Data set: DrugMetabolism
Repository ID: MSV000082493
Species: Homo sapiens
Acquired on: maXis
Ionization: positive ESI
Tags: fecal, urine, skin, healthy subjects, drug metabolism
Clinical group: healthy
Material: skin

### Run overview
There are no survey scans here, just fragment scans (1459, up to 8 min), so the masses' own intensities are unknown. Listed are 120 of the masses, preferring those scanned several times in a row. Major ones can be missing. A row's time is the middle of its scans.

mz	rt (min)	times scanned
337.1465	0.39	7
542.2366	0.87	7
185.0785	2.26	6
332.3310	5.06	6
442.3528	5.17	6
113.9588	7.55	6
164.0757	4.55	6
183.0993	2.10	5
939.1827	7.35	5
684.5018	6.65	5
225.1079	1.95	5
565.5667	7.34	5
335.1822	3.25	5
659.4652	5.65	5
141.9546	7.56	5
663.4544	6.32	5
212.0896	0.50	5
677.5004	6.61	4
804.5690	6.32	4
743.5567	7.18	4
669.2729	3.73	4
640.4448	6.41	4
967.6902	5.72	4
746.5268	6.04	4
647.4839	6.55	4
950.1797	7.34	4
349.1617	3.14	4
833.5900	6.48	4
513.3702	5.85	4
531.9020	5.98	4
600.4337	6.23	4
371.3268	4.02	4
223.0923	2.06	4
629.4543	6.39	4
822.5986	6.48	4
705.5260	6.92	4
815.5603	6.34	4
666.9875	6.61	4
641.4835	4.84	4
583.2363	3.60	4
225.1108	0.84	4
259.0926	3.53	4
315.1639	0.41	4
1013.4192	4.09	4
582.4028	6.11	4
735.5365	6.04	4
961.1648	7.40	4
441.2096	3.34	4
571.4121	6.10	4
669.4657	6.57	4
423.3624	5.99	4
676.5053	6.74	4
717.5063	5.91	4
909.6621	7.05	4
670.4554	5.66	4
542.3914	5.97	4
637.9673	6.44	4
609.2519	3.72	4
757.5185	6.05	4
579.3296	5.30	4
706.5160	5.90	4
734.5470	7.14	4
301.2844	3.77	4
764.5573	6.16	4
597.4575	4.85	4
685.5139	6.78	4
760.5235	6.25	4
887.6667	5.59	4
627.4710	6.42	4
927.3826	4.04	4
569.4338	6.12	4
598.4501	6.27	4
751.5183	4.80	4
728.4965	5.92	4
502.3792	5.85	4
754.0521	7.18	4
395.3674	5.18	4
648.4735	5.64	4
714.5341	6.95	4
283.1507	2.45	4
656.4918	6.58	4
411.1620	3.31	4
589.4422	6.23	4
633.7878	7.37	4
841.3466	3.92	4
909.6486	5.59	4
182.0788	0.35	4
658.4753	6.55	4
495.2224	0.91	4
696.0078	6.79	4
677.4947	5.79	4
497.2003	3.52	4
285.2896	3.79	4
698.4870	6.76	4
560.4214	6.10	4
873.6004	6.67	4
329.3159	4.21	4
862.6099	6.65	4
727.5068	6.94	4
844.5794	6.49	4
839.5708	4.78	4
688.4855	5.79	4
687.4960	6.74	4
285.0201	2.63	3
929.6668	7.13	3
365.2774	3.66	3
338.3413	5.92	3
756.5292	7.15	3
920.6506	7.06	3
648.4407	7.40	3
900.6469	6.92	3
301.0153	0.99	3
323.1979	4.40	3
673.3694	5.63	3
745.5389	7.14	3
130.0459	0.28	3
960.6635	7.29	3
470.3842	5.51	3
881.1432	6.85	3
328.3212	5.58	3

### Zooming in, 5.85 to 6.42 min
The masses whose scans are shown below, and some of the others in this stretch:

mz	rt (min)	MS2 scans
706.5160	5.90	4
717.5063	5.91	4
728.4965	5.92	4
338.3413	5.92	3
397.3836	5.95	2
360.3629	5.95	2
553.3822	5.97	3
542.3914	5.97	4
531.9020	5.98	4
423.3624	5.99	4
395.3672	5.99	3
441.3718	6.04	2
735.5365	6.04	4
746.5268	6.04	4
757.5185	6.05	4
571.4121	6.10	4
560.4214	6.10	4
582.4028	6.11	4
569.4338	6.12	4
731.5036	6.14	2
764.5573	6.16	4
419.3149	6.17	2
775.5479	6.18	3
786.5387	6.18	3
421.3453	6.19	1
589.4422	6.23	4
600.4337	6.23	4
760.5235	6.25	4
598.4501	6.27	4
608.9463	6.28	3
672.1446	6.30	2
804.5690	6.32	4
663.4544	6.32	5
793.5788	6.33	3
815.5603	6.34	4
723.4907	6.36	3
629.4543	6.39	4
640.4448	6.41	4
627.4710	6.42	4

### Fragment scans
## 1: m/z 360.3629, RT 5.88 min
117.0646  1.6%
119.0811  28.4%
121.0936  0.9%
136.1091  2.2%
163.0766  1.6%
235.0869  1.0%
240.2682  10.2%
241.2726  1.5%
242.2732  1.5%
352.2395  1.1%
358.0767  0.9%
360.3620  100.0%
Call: Ion formula C25H46N+; adduct and structure open. A better scan would help confirm this.

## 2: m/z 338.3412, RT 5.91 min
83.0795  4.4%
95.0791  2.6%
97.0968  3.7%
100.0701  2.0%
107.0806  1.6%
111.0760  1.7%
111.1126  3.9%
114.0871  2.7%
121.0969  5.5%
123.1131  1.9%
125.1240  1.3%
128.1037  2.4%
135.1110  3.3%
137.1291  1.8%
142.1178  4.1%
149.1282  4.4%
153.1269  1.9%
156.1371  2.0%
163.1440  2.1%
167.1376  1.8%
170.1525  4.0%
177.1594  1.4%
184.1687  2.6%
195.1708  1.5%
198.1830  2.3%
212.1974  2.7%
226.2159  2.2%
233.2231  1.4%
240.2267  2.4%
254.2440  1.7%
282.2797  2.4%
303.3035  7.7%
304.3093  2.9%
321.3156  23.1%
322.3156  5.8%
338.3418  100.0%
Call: Ion formula C22H44NO+; adduct and structure open. A better scan would help confirm this.

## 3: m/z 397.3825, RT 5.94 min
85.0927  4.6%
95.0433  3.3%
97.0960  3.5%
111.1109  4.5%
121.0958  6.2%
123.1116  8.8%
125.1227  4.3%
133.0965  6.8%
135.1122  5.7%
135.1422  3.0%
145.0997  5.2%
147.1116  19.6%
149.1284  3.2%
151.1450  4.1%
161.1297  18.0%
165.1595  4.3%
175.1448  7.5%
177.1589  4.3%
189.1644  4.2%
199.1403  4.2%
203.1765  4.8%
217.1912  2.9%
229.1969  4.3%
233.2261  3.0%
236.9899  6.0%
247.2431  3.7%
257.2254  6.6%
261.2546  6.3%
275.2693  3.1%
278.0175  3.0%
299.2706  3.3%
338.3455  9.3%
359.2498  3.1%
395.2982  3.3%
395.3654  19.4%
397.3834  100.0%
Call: Tentative composition C29H49+.

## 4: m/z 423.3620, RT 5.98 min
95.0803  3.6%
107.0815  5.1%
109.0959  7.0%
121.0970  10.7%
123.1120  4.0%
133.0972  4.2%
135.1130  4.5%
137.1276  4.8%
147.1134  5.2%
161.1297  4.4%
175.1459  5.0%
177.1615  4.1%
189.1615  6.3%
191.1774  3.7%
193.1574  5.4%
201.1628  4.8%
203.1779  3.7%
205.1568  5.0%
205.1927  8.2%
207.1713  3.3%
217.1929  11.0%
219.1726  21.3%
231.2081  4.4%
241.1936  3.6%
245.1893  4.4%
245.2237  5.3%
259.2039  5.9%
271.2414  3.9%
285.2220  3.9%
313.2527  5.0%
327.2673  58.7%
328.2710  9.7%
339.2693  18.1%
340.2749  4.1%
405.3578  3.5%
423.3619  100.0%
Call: C30H47O+; most likely C30H46O as [M+H]+. No structure assigned.
Fragment ions: 175.1459: C13H19+; 177.1615: C13H21+; 189.1615: C14H21+; 191.1774: C14H23+; 193.1574: C13H21O+; 201.1628: C15H21+; 203.1779: C15H23+; 205.1568: C14H21O+; 205.1927: C15H25+; 207.1713: C14H23O+; 217.1929: C16H25+; 219.1726: C15H23O+; 231.2081: C17H27+ (C13H20O lost); 241.1936: C18H25+ (C12H22O lost); 245.1893: C17H25O+ (C13H22 lost); 245.2237: C18H29+ (C12H18O lost); 259.2039: C18H27O+ (C12H20 lost); 271.2414: C20H31+ (C10H16O lost); 285.2220: C20H29O+ (C10H18 lost); 313.2527: C22H33O+ (C8H14 lost); 327.2673: C23H35O+ (C7H12 lost); 339.2693: C24H35O+ (C6H12 lost); 423.3619: C30H47O+ precursor

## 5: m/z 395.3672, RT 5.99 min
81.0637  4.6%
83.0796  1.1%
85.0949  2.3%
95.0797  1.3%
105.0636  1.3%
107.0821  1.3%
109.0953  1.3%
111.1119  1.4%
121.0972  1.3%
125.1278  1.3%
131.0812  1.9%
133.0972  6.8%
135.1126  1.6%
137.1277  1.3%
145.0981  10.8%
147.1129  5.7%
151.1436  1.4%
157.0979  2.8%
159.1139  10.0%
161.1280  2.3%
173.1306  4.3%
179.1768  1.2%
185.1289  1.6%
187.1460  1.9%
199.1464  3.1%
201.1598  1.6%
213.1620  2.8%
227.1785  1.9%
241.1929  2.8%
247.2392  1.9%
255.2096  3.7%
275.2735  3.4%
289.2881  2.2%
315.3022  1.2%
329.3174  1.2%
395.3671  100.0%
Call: Ion formula C29H47+; adduct and structure open. A better scan would help confirm this.

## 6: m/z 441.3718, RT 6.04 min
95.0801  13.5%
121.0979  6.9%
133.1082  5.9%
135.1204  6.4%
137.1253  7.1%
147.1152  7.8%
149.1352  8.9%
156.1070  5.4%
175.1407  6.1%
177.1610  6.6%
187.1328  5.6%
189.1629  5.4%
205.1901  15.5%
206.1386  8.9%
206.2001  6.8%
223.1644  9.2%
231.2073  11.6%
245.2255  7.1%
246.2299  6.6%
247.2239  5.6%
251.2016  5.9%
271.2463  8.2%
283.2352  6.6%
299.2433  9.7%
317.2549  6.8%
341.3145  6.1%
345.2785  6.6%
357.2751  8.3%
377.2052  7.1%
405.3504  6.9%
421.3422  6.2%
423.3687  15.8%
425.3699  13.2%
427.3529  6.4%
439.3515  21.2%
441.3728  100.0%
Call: Tentative composition C30H49O2+.

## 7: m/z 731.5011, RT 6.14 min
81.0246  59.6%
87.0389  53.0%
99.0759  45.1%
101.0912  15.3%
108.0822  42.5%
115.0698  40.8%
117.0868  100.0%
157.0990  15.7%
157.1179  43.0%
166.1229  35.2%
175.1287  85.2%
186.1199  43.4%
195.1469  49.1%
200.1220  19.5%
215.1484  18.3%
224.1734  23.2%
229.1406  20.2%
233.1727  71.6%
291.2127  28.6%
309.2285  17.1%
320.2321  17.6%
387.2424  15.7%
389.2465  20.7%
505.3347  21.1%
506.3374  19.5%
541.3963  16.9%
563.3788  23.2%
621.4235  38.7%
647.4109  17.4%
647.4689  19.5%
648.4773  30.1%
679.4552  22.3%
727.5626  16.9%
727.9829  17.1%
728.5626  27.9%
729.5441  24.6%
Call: Tentative composition C41H73NaO7P+. This ion alone may not settle the call. Some main peaks are unassigned, so the spectrum may be mixed.

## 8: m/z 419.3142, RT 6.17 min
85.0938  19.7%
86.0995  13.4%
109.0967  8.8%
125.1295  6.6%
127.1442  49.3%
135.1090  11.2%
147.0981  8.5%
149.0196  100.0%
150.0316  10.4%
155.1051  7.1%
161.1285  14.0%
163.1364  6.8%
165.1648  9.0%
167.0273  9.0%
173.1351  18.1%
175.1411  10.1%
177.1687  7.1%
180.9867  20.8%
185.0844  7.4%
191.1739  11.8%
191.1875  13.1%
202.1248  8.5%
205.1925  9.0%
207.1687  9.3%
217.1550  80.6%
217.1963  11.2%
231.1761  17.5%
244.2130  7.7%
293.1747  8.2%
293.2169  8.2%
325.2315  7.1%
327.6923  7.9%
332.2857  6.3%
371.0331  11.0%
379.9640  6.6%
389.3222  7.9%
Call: Tentative composition C26H43O4+. Some main peaks are unassigned, so the spectrum may be mixed.

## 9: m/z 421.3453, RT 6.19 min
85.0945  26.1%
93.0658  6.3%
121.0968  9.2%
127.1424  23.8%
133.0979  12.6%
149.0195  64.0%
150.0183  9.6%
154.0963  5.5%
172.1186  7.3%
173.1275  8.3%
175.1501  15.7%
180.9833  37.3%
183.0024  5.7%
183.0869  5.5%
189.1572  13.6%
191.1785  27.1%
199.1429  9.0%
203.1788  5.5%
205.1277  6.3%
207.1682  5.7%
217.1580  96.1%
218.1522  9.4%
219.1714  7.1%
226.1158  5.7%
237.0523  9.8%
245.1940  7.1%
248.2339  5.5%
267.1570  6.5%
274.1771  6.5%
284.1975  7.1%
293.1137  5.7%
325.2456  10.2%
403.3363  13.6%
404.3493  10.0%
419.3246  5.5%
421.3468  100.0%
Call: Tentative composition C30H45O+. A better scan would help confirm this.

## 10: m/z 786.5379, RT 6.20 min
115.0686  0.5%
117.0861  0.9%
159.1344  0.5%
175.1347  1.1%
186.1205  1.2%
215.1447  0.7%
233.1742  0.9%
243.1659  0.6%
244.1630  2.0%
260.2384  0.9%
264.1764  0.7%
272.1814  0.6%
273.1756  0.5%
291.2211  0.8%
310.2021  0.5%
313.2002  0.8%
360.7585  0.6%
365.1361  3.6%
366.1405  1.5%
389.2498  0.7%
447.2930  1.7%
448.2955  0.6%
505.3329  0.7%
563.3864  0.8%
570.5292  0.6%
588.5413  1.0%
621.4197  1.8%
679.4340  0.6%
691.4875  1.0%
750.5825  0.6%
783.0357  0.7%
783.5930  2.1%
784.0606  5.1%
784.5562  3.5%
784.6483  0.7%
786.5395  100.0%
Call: Tentative composition C46H77NO7P+. This ion alone may not settle the call.

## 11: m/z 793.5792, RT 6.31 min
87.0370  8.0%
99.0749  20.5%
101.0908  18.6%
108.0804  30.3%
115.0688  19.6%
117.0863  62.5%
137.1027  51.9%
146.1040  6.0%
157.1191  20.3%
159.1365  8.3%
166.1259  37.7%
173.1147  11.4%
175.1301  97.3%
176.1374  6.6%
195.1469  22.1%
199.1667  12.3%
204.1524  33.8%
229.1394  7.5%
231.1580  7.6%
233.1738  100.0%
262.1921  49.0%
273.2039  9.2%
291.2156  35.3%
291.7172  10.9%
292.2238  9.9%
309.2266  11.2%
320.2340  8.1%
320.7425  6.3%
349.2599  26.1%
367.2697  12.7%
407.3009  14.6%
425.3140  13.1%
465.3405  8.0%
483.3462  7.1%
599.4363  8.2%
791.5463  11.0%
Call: Tentative composition C44H83NaO8P+. This ion alone may not settle the call. Some main peaks are unassigned, so the spectrum may be mixed.

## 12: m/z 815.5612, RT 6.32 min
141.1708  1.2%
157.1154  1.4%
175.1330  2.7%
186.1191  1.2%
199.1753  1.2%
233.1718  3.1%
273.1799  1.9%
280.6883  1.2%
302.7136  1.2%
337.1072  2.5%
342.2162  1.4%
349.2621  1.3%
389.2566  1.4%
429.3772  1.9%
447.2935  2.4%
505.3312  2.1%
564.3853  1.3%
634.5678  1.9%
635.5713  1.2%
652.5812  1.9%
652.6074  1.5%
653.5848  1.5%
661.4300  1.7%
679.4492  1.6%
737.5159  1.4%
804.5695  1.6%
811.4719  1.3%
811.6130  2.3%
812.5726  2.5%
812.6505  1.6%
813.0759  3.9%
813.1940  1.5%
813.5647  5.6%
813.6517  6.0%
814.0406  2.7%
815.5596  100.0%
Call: Tentative composition C46H81NaO8P+. This ion alone may not settle the call.

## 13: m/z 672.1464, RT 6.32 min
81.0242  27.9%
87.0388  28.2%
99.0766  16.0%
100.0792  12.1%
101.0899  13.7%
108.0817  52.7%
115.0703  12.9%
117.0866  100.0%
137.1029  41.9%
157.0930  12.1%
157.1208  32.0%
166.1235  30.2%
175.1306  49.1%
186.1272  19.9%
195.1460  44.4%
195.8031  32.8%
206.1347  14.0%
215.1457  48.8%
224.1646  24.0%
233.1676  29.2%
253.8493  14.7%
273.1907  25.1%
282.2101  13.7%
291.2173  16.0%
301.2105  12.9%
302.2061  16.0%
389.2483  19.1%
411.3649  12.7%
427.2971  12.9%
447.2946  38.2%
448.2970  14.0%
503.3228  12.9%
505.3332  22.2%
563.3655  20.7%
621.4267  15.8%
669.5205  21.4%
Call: Low-mass fragments fit 166.1235 C10H16NO+, 108.0817 C7H10N+.

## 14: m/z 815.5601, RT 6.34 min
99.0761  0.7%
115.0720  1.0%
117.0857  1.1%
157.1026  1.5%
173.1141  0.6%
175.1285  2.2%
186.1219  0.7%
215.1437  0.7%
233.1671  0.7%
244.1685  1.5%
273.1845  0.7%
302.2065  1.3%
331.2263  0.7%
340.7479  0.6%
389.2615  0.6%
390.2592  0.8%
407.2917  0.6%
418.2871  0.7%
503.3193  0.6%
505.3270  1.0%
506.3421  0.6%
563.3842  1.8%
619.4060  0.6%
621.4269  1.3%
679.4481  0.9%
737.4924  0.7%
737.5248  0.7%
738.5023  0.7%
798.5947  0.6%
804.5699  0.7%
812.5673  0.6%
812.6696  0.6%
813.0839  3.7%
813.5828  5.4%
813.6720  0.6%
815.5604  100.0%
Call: Tentative composition C46H81NaO8P+. This ion alone may not settle the call.

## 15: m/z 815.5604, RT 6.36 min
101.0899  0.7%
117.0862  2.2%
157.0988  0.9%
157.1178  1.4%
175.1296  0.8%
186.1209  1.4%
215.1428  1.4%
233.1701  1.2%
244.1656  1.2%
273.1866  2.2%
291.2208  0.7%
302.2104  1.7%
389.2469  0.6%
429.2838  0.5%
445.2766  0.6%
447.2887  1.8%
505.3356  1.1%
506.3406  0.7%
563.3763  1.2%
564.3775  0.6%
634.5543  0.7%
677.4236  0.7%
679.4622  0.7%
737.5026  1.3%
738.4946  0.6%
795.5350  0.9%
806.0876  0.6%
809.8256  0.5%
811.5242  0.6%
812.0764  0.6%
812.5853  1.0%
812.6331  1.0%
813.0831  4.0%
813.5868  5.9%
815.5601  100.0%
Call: Tentative composition C46H81NaO8P+. This ion alone may not settle the call.

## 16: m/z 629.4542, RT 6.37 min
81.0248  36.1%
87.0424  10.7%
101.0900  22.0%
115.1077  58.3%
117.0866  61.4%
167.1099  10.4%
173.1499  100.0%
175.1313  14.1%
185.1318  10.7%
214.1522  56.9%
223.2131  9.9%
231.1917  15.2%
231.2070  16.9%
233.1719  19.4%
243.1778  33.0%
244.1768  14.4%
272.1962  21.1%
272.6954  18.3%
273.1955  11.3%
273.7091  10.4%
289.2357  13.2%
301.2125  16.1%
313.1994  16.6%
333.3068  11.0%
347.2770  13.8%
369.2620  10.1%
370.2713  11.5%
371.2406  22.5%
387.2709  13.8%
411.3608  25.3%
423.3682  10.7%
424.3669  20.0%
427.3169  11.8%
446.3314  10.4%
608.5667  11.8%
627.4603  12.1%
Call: Low-mass fragments fit 87.0424 C4H7O2+.

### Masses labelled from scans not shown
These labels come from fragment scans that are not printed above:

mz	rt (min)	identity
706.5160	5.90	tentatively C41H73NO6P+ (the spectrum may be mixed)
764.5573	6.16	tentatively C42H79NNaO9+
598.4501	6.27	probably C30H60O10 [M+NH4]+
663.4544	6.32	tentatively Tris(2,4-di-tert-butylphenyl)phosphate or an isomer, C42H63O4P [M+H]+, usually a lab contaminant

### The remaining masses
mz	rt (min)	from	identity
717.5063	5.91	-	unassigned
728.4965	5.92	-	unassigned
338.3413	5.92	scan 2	probably C22H44NO+
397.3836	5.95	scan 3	tentatively C29H49+
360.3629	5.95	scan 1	probably C25H46N+
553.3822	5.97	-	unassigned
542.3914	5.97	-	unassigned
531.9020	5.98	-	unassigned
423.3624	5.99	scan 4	probably C30H46O [M+H]+
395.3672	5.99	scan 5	probably C29H47+
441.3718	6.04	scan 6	tentatively C30H49O2+
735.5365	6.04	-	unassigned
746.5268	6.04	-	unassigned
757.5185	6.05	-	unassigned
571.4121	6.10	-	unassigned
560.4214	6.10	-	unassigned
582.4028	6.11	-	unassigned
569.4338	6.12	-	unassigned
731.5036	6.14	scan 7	tentatively C41H73NaO7P+ (the spectrum may be mixed)
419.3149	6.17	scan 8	tentatively C26H43O4+ (the spectrum may be mixed)
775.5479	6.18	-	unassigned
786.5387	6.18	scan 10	tentatively C46H77NO7P+
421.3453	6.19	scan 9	tentatively C30H45O+
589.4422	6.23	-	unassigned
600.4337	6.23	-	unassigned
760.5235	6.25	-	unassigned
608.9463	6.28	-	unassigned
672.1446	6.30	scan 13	unassigned
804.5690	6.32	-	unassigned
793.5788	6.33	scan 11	tentatively C44H83NaO8P+ (the spectrum may be mixed)
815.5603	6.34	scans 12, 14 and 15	tentatively C46H81NaO8P+
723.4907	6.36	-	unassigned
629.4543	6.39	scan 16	unassigned
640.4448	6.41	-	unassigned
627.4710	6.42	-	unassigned